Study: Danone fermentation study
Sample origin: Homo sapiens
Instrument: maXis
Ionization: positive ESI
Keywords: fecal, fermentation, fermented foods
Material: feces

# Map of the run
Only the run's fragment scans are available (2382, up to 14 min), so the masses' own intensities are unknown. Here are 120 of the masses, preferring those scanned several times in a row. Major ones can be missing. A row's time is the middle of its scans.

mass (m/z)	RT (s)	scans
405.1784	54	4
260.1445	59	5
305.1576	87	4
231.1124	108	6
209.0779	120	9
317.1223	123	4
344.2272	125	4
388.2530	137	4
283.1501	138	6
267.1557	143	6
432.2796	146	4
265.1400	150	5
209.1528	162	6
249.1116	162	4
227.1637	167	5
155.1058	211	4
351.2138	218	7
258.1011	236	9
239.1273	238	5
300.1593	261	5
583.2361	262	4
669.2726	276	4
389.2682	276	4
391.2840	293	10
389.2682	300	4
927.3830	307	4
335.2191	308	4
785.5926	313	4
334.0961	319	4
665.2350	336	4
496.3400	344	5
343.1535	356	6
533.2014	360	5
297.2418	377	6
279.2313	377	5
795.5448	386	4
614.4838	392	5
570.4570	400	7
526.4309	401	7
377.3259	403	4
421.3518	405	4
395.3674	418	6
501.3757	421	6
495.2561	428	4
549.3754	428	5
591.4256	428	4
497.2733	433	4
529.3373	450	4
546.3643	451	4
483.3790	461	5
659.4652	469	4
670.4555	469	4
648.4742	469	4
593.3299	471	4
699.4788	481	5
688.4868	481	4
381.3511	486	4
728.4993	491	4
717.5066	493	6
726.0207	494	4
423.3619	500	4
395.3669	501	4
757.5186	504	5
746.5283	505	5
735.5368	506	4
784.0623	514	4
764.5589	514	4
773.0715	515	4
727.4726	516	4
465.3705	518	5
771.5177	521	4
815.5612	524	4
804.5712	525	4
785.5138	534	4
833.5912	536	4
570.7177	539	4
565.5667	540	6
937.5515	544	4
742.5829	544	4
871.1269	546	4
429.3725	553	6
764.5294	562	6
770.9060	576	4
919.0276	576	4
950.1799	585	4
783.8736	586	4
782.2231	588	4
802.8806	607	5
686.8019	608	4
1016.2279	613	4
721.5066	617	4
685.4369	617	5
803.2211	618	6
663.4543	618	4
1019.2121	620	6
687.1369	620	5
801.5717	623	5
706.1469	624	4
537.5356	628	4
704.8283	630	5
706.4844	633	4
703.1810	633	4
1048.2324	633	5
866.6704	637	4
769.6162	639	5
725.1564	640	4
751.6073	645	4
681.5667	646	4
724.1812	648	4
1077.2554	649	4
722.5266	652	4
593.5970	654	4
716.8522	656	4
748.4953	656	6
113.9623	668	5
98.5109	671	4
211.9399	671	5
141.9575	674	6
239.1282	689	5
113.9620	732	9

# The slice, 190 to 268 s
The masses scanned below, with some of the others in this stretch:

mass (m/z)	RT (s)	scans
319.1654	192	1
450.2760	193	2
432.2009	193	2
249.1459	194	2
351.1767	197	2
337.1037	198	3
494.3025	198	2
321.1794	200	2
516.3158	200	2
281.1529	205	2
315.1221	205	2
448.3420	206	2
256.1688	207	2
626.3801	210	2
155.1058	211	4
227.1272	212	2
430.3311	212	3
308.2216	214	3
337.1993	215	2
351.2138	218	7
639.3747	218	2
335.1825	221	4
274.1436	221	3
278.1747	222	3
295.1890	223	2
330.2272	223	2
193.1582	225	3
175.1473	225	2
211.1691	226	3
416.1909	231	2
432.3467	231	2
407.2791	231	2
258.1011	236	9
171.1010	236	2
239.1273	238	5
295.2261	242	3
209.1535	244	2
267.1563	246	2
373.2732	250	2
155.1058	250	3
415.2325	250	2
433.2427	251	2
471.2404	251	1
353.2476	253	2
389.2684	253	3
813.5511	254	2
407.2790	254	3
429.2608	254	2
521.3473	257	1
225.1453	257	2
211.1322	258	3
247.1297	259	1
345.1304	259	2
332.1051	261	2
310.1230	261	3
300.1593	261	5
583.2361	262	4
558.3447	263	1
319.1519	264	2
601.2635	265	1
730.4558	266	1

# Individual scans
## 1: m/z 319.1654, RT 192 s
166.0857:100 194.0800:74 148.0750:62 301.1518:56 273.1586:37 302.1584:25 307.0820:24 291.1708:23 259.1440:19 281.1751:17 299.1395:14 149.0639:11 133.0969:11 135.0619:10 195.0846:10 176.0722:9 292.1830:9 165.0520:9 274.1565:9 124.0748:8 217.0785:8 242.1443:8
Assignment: Likely formula C17H22N2O4 ([M+H]+, ion C17H23N2O4+). Estimated probability 0.89.
Fragment ions:
- m/z 273.1586 C16H21N2O2+ loss of CH2O2
- m/z 259.1440 C15H19N2O2+ loss of C2H4O2
- m/z 194.0800 C10H12NO3+
- m/z 166.0857 C9H12NO2+
- m/z 148.0750 C9H10NO+
- m/z 133.0969 C5H13N2O2+
- m/z 124.0748 C7H10NO+

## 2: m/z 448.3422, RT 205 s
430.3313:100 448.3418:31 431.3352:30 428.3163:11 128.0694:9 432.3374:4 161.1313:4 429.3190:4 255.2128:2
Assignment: The ion is C27H46NO4+. Estimated probability 1.00. Class: Steroids and steroid derivatives.
Fragment ions:
- m/z 448.3418 C27H46NO4+ precursor
- m/z 430.3313 C27H44NO3+ loss of H2O
- m/z 161.1313 C12H17+
- m/z 128.0694 C6H10NO2+

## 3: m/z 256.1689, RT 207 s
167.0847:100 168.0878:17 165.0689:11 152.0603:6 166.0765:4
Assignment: The ion is C17H22NO+. Estimated probability 1.00. Class: Benzene and substituted derivatives.
Fragment ions:
- m/z 167.0847 C13H11+ loss of C4H11NO

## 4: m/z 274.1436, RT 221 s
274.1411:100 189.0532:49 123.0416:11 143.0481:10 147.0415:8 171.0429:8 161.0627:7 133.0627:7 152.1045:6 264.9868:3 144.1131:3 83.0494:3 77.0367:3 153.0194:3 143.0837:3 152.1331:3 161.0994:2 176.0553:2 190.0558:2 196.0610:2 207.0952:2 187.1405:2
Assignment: The ion is C16H20NO3+. Estimated probability 0.99.
Fragment ions:
- m/z 274.1411 C16H20NO3+ precursor
- m/z 189.0532 C11H9O3+ loss of C5H11N
- m/z 171.0429 C11H7O2+
- m/z 143.0481 C10H7O+
- m/z 83.0494 C5H7O+

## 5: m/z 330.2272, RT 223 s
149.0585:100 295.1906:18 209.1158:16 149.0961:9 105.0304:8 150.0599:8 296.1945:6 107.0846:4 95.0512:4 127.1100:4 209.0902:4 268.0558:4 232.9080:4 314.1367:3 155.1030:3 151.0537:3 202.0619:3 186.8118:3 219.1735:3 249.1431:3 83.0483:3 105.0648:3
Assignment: The ion is C17H32NO5+. Estimated probability 0.98.
Fragment ions:
- m/z 149.0961 C10H13O+
- m/z 149.0585 C9H9O2+
- m/z 107.0846 C8H11+
Possible structures for C17H28O5 [M+NH4]+ (probability):
- Arteether, CCOC1OC2OC3(C)CCC4C(C)CCC(C1C)C24OO3 (0.10)
- something else (0.90)

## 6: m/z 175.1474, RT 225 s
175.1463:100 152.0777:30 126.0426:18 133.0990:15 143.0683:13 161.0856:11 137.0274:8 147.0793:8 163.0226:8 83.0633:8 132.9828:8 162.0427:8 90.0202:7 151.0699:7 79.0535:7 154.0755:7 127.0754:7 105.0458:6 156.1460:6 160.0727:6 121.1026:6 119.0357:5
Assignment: Ion formula probably C13H19+. Another ion of the same compound would help confirm this.

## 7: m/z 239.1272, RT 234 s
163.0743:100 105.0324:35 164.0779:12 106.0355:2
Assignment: Likely formula C13H18O4 ([M+H]+, ion C13H19O4+). Estimated probability 1.00. Class: Benzene and substituted derivatives.
Fragment ions:
- m/z 163.0743 C10H11O2+ loss of C3H8O2
- m/z 105.0324 C7H5O+

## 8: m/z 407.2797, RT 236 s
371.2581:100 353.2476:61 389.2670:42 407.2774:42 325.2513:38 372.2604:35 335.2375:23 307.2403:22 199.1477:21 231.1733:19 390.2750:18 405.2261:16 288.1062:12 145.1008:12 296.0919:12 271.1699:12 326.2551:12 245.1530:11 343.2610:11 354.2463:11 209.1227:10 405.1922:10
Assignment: The ion is C24H39O5+. Estimated probability 1.00. Class: Steroids and steroid derivatives.
Fragment ions:
- m/z 407.2774 C24H39O5+ precursor
- m/z 390.2750 C24H38O4+•
- m/z 389.2670 C24H37O4+ loss of H2O
- m/z 371.2581 C24H35O3+ loss of 2 H2O
- m/z 353.2476 C24H33O2+ loss of 3 H2O
- m/z 343.2610 C23H35O2+ loss of CH2O2 + H2O
- m/z 325.2513 C23H33O+
- m/z 307.2403 C23H31+
- m/z 245.1530 C16H21O2+
- m/z 231.1733 C16H23O+
- m/z 199.1477 C15H19+
- m/z 145.1008 C11H13+

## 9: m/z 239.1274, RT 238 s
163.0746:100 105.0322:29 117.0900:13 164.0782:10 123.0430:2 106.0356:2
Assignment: Likely formula C13H18O4 ([M+H]+, ion C13H19O4+). Estimated probability 1.00. Class: Benzene and substituted derivatives.
Fragment ions:
- m/z 163.0746 C10H11O2+ loss of C3H8O2
- m/z 117.0900 C6H13O2+
- m/z 105.0322 C7H5O+

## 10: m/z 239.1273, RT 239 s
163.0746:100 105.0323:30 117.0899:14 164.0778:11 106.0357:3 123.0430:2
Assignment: Likely formula C13H18O4 ([M+H]+, ion C13H19O4+). Estimated probability 1.00. Class: Benzene and substituted derivatives.
Fragment ions:
- m/z 163.0746 C10H11O2+ loss of C3H8O2
- m/z 117.0899 C6H13O2+
- m/z 105.0323 C7H5O+

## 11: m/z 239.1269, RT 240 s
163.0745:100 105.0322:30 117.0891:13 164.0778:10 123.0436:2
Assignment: Likely formula C13H18O4 ([M+H]+, ion C13H19O4+). A better scan would help confirm this. Estimated probability 0.79.
Fragment ions:
- m/z 163.0745 C10H11O2+ loss of C3H8O2
- m/z 105.0322 C7H5O+
Possible structures for C13H18O4 [M+H]+ (probability):
- 1-(2-hydroxypropoxy)propan-2-yl benzoate, CC(O)COCC(C)OC(=O)c1ccccc1 (0.14)
- 1-(1-hydroxypropan-2-yloxy)propan-2-yl benzoate, CC(CO)OCC(C)OC(=O)c1ccccc1 (0.07)
- 2-(2-hydroxypropoxy)propyl benzoate, CC(O)COC(C)COC(=O)c1ccccc1 (0.06)
- 3-(3-hydroxypropoxy)propyl benzoate, O=C(OCCCOCCCO)c1ccccc1 (0.04)
- 2-(1-hydroxypropan-2-yloxy)propyl benzoate, CC(CO)OC(C)COC(=O)c1ccccc1 (0.03)
- something else (0.66)

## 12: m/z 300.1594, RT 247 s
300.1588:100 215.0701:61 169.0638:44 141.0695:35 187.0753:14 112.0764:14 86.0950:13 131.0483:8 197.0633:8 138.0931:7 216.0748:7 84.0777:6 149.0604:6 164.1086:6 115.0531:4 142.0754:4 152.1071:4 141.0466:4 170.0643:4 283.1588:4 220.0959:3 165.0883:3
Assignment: The ion is C18H22NO3+. Estimated probability 1.00.
Fragment ions:
- m/z 300.1588 C18H22NO3+ precursor
- m/z 220.0959 C12H14NO3+ loss of C6H8
- m/z 215.0701 C13H11O3+ loss of C5H11N
- m/z 187.0753 C12H11O2+
- m/z 169.0638 C12H9O+
- m/z 152.1071 C9H14NO+
- m/z 141.0695 C11H9+
- m/z 131.0483 C9H7O+
- m/z 115.0531 C9H7+

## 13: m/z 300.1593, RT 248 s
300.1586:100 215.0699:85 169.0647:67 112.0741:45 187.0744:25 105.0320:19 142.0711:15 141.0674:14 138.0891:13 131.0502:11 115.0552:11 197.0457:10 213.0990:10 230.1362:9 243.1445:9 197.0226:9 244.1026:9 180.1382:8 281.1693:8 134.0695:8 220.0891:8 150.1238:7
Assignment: The ion is C18H22NO3+. Estimated probability 0.92.
Fragment ions:
- m/z 300.1586 C18H22NO3+ precursor
- m/z 215.0699 C13H11O3+ loss of C5H11N
- m/z 197.0457 C12H7NO2+•
- m/z 187.0744 C12H11O2+
- m/z 180.1382 C11H18NO+
- m/z 169.0647 C12H9O+
- m/z 105.0320 C7H5O+

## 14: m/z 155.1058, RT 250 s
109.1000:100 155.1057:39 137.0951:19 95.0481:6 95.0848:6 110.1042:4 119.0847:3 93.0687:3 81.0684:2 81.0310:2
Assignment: Likely formula C9H14O2 ([M+H]+, ion C9H15O2+). Estimated probability 0.98.
Fragment ions:
- m/z 155.1057 C9H15O2+ precursor
- m/z 137.0951 C9H13O+ loss of H2O
- m/z 109.1000 C8H13+ loss of CH2O2
- m/z 95.0848 C7H11+ loss of C2H4O2
- m/z 95.0481 C6H7O+ loss of C3H8O
Possible structures for C9H14O2 [M+H]+ (probability):
- 2-nonen-4-olide, CCCCCC1C=CC(=O)O1 (0.43)
- 2-butan-2-yl-2,3-dihydropyran-6-one, CCC(C)C1CC=CC(=O)O1 (0.05)
- 2-butyl-3-methyl-2H-furan-5-one, CCCCC1OC(=O)C=C1C (0.03)
- something else (0.49)

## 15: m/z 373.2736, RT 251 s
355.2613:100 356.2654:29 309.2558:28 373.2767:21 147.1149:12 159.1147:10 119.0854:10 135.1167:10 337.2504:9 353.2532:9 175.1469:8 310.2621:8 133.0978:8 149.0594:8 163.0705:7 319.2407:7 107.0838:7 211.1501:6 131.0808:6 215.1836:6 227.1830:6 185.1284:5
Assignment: The ion is C24H37O3+. Estimated probability 1.00. Class: Steroids and steroid derivatives.
Fragment ions:
- m/z 355.2613 C24H35O2+ loss of H2O
- m/z 337.2504 C24H33O+ loss of 2 H2O
- m/z 319.2407 C24H31+ loss of 3 H2O
- m/z 309.2558 C23H33+ loss of CH2O2 + H2O
- m/z 175.1469 C13H19+
- m/z 149.0594 C9H9O2+
- m/z 135.1167 C10H15+
- m/z 119.0854 C9H11+

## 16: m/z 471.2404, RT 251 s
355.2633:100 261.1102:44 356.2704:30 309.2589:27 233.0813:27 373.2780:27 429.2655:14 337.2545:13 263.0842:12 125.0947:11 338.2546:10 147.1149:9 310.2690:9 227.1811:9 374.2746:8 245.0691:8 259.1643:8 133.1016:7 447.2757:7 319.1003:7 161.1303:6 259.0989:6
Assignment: Likely formula C24H38O7S ([M+H]+, ion C24H39O7S+). Estimated probability 0.77. Class: Steroids and steroid derivatives.
Fragment ions:
- m/z 355.2633 C21H39O2S+
- m/z 337.2545 C21H37OS+
- m/z 309.2589 C20H37S+
- m/z 261.1102 C15H17O4+
- m/z 259.0989 C12H19O4S+
- m/z 227.1811 C14H27S+
- m/z 125.0947 C8H13O+

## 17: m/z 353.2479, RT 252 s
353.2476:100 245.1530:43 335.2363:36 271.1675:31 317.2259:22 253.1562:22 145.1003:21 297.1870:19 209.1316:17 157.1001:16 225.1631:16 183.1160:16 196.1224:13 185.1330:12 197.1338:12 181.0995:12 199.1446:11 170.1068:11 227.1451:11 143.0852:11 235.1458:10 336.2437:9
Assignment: The ion is C24H33O2+. Estimated probability 1.00. Class: Steroids and steroid derivatives. Possibly formed in the source.
Fragment ions:
- m/z 353.2476 C24H33O2+ precursor
- m/z 336.2437 C24H32O+•
- m/z 335.2363 C24H31O+ loss of H2O
- m/z 317.2259 C24H29+ loss of 2 H2O
- m/z 271.1675 C18H23O2+ loss of C6H10
- m/z 245.1530 C16H21O2+
- m/z 225.1631 C17H21+
- m/z 209.1316 C16H17+
- m/z 183.1160 C14H15+
- m/z 181.0995 C14H13+
- m/z 157.1001 C12H13+
- m/z 145.1003 C11H13+
- m/z 143.0852 C11H11+

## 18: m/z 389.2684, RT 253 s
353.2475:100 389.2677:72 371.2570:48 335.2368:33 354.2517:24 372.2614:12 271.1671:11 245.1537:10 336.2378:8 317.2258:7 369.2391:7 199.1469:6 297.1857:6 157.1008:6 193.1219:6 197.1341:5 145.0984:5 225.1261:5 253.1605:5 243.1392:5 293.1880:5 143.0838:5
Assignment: The ion is C24H37O4+. Estimated probability 1.00. Class: Steroids and steroid derivatives.
Fragment ions:
- m/z 389.2677 C24H37O4+ precursor
- m/z 371.2570 C24H35O3+ loss of H2O
- m/z 353.2475 C24H33O2+ loss of 2 H2O
- m/z 335.2368 C24H31O+ loss of 3 H2O
- m/z 317.2258 C24H29+
- m/z 293.1880 C21H25O+
- m/z 271.1671 C18H23O2+
- m/z 199.1469 C15H19+
- m/z 193.1219 C12H17O2+
- m/z 157.1008 C12H13+

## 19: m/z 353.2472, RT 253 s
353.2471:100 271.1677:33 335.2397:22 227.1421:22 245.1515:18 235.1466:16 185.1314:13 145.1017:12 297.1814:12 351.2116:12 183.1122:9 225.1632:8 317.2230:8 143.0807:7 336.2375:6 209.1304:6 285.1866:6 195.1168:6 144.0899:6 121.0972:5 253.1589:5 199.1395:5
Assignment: The ion is C24H33O2+. Possibly formed in the source.

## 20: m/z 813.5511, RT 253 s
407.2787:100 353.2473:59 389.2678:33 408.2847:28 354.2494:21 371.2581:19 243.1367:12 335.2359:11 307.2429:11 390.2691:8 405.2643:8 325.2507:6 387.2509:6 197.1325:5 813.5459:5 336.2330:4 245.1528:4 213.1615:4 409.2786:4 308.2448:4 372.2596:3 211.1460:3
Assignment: The ion is C48H77O10+. Estimated probability 1.00. Class: Steroids and steroid derivatives.
Fragment ions:
- m/z 813.5459 C48H77O10+ precursor
- m/z 407.2787 C24H39O5+
- m/z 389.2678 C24H37O4+
- m/z 387.2509 C24H35O4+
- m/z 371.2581 C24H35O3+
- m/z 353.2473 C24H33O2+
- m/z 335.2359 C24H31O+
- m/z 325.2507 C23H33O+
- m/z 243.1367 C16H19O2+
- m/z 197.1325 C15H17+

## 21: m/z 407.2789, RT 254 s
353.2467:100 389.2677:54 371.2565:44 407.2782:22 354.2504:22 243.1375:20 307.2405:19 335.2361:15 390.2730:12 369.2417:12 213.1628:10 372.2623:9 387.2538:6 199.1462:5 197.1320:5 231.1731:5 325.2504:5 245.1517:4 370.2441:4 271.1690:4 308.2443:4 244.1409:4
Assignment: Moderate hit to 3-alpha-7-beta-12-keto, C1(C(C)CCC(=O)O)CCC2C3C(O)CC4CC(O)CCC4(C)C3CC(=O)C12C; C24H38O5 as [M+H]+. The formula is firmer than the structure. Alternative with the same formula: 7-Ketodeoxycholic acid (CC(CCC(=O)O)C1CCC2C3C(=O)CC4CC(O)CCC4(C)C3CC(O)C12C). Belongs to Lipids and lipid-like molecules > Steroids and steroid derivatives.
Fragment ions:
- m/z 407.2782 C24H39O5+ precursor
- m/z 389.2677 C24H37O4+ loss of H2O
- m/z 353.2467 C24H33O2+ loss of 3 H2O
- m/z 335.2361 C24H31O+
- m/z 307.2405 C23H31+
- m/z 245.1517 C16H21O2+
- m/z 231.1731 C16H23O+
- m/z 213.1628 C16H21+
- m/z 197.1320 C15H17+

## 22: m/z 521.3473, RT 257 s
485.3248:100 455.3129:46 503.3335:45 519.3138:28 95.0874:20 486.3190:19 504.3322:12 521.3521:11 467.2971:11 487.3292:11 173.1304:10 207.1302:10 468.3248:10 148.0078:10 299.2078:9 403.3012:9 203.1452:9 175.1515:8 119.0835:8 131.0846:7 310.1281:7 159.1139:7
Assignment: Likely formula C30H48O7 ([M+H]+, ion C30H49O7+). Estimated probability 0.78.
Fragment ions:
- m/z 503.3335 C30H47O6+ loss of H2O
- m/z 485.3248 C30H45O5+ loss of 2 H2O
- m/z 467.2971 C26H43O7+ loss of C4H6
- m/z 455.3129 C29H43O4+
- m/z 131.0846 C10H11+
Possible structures for C30H48O7 [M+H]+ (probability):
- Platicodigenin, CC1(C)CCC2(C(=O)O)C(O)CC3(C)C(=CCC4C5(C)CC(O)C(O)C(CO)(CO)C5CCC43C)C2C1 (0.14)
- CC1(C)CCC2(C(=O)O)CCC3(C)C(=CCC4C5(C)CC(O)C(O)C(CO)(CO)C5CCC43C)C2C1O (0.14)
- something else (0.72)

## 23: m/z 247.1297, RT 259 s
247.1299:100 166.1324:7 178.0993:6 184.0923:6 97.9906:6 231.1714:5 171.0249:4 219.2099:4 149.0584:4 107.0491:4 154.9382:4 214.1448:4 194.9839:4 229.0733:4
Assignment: Ion formula probably C13H20NaO3+. A better scan would help confirm this.

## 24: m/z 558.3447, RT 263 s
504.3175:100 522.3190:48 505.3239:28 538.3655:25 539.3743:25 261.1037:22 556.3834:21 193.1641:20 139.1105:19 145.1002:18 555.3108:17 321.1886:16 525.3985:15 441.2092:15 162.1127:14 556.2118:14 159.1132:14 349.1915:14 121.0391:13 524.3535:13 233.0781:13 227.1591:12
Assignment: Ion formula probably C29H52NO7S+.

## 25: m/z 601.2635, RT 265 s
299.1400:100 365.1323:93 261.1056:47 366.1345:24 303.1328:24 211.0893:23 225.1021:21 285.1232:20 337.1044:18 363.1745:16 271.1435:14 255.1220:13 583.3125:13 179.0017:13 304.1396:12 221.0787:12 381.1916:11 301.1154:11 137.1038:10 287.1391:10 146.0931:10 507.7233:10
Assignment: Ion formula probably C33H37N4O7+. A better scan would help confirm this. Estimated probability 0.75.
Fragment ions:
- m/z 365.1323 C17H21N2O7+
- m/z 304.1396 C16H20N2O4+•
- m/z 303.1328 C16H19N2O4+
- m/z 301.1154 C16H17N2O4+
- m/z 299.1400 C20H17N3+•
- m/z 285.1232 C16H17N2O3+
- m/z 271.1435 C16H19N2O2+
- m/z 225.1021 C14H13N2O+
- m/z 221.0787 C10H11N3O3+•
Possible structures for C33H36N4O7 [M+H]+ (probability):
- C=CC1=C(C)C(=Cc2[nH]c(CC3=C(CCC(=O)O)C4(C)OC5(C=C4N3)NC(=O)C(C)=C5C=C)c(CCC(=O)O)c2C)NC1=O (0.03)
- C=CC1=C(C)C(=Cc2[nH]c(Cc3[nH]c(C=C4NC(=O)C(C)=C4C=C)c(C)c3CCC(=O)O)c(CCC(=O)O)c2C)N(O)C1=O (0.03)
- C=CC1=C(C)C(=O)NC1=Cc1[nH]c(CC2=C(CCC(=O)O)C3(C)OC4(C=C3N2)NC(=O)C(C=C)=C4C)c(CCC(=O)O)c1C (0.03)
- C=CC1=C(C)C(=Cc2[nH]c(Cc3[nH]c(C=C4NC(=O)C(C)=C4C=C)c(C)c3CCC(=O)O)c(CCC(=O)O)c2C)[NH+]([O-])C1=O (0.03)
- something else (0.88)

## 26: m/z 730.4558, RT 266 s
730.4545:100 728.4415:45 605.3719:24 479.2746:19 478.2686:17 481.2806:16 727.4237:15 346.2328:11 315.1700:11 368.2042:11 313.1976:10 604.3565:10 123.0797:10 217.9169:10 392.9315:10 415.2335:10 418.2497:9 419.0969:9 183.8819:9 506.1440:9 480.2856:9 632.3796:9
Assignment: By mass alone: 123.0797 C8H11O+. No confident formula. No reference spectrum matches.

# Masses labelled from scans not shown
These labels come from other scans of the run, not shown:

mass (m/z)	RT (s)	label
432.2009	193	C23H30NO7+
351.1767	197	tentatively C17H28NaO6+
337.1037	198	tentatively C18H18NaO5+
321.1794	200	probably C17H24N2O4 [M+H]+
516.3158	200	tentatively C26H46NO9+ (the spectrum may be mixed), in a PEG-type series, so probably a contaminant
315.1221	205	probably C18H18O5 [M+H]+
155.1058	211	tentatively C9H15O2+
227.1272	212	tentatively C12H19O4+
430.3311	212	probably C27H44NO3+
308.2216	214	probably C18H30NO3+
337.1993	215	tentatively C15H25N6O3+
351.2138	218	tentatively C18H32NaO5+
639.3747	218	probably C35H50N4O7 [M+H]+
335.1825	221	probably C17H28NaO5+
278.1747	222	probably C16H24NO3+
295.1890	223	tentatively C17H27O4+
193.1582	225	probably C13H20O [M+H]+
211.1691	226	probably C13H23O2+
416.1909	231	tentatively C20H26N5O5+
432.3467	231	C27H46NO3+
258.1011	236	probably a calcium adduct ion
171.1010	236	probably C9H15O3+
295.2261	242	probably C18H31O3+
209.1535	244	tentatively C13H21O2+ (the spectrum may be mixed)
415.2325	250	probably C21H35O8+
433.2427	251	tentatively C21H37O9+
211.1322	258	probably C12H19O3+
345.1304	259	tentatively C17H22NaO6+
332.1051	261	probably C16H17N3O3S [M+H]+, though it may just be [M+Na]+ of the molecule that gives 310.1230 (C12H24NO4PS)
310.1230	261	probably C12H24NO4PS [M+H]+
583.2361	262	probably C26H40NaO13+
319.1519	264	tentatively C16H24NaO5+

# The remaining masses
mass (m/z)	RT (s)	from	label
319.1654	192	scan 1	probably C17H22N2O4 [M+H]+
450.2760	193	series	probably an ethoxylated polymer, one of a series with steps of C2H4O
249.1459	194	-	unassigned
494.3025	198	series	probably an ethoxylated polymer, one of a series with steps of C2H4O
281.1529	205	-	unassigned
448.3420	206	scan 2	C27H46NO4+
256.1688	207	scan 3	C17H22NO+
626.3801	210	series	probably an ethoxylated polymer, one of a series with steps of C2H4O
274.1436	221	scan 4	C16H20NO3+
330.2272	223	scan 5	C17H32NO5+
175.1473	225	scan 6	tentatively C13H19+
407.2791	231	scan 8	C24H39O5+
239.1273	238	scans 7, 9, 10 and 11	probably C13H18O4 [M+H]+
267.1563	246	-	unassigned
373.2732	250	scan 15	C24H37O3+
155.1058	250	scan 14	probably C9H14O2 [M+H]+
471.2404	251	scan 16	probably C24H38O7S [M+H]+
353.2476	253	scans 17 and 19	C24H33O2+
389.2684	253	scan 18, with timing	probably [M+H-H2O]+ of the molecule that gives 407.2790 (tentatively 3-alpha-7-beta-12-keto or an isomer)
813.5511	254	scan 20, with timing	probably [2M+H]+ of the molecule that gives 407.2790 (tentatively 3-alpha-7-beta-12-keto or an isomer)
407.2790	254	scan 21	tentatively 3-alpha-7-beta-12-keto or an isomer, C24H38O5 [M+H]+
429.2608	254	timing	probably [M+Na]+ of the molecule that gives 407.2790 (tentatively 3-alpha-7-beta-12-keto or an isomer)
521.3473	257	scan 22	probably C30H48O7 [M+H]+
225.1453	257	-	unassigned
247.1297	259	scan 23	tentatively C13H20NaO3+
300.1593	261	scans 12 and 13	C18H22NO3+
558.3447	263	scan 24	tentatively C29H52NO7S+
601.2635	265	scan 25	tentatively C33H37N4O7+
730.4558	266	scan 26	unassigned

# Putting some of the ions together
- At 254 s, 4 masses probably come from one molecule, tentatively 3-alpha-7-beta-12-keto or an isomer (C24H38O5): 407.2790 [M+H]+, 429.2608 [M+Na]+, 389.2684 [M+H-H2O]+ and 813.5511 [2M+H]+.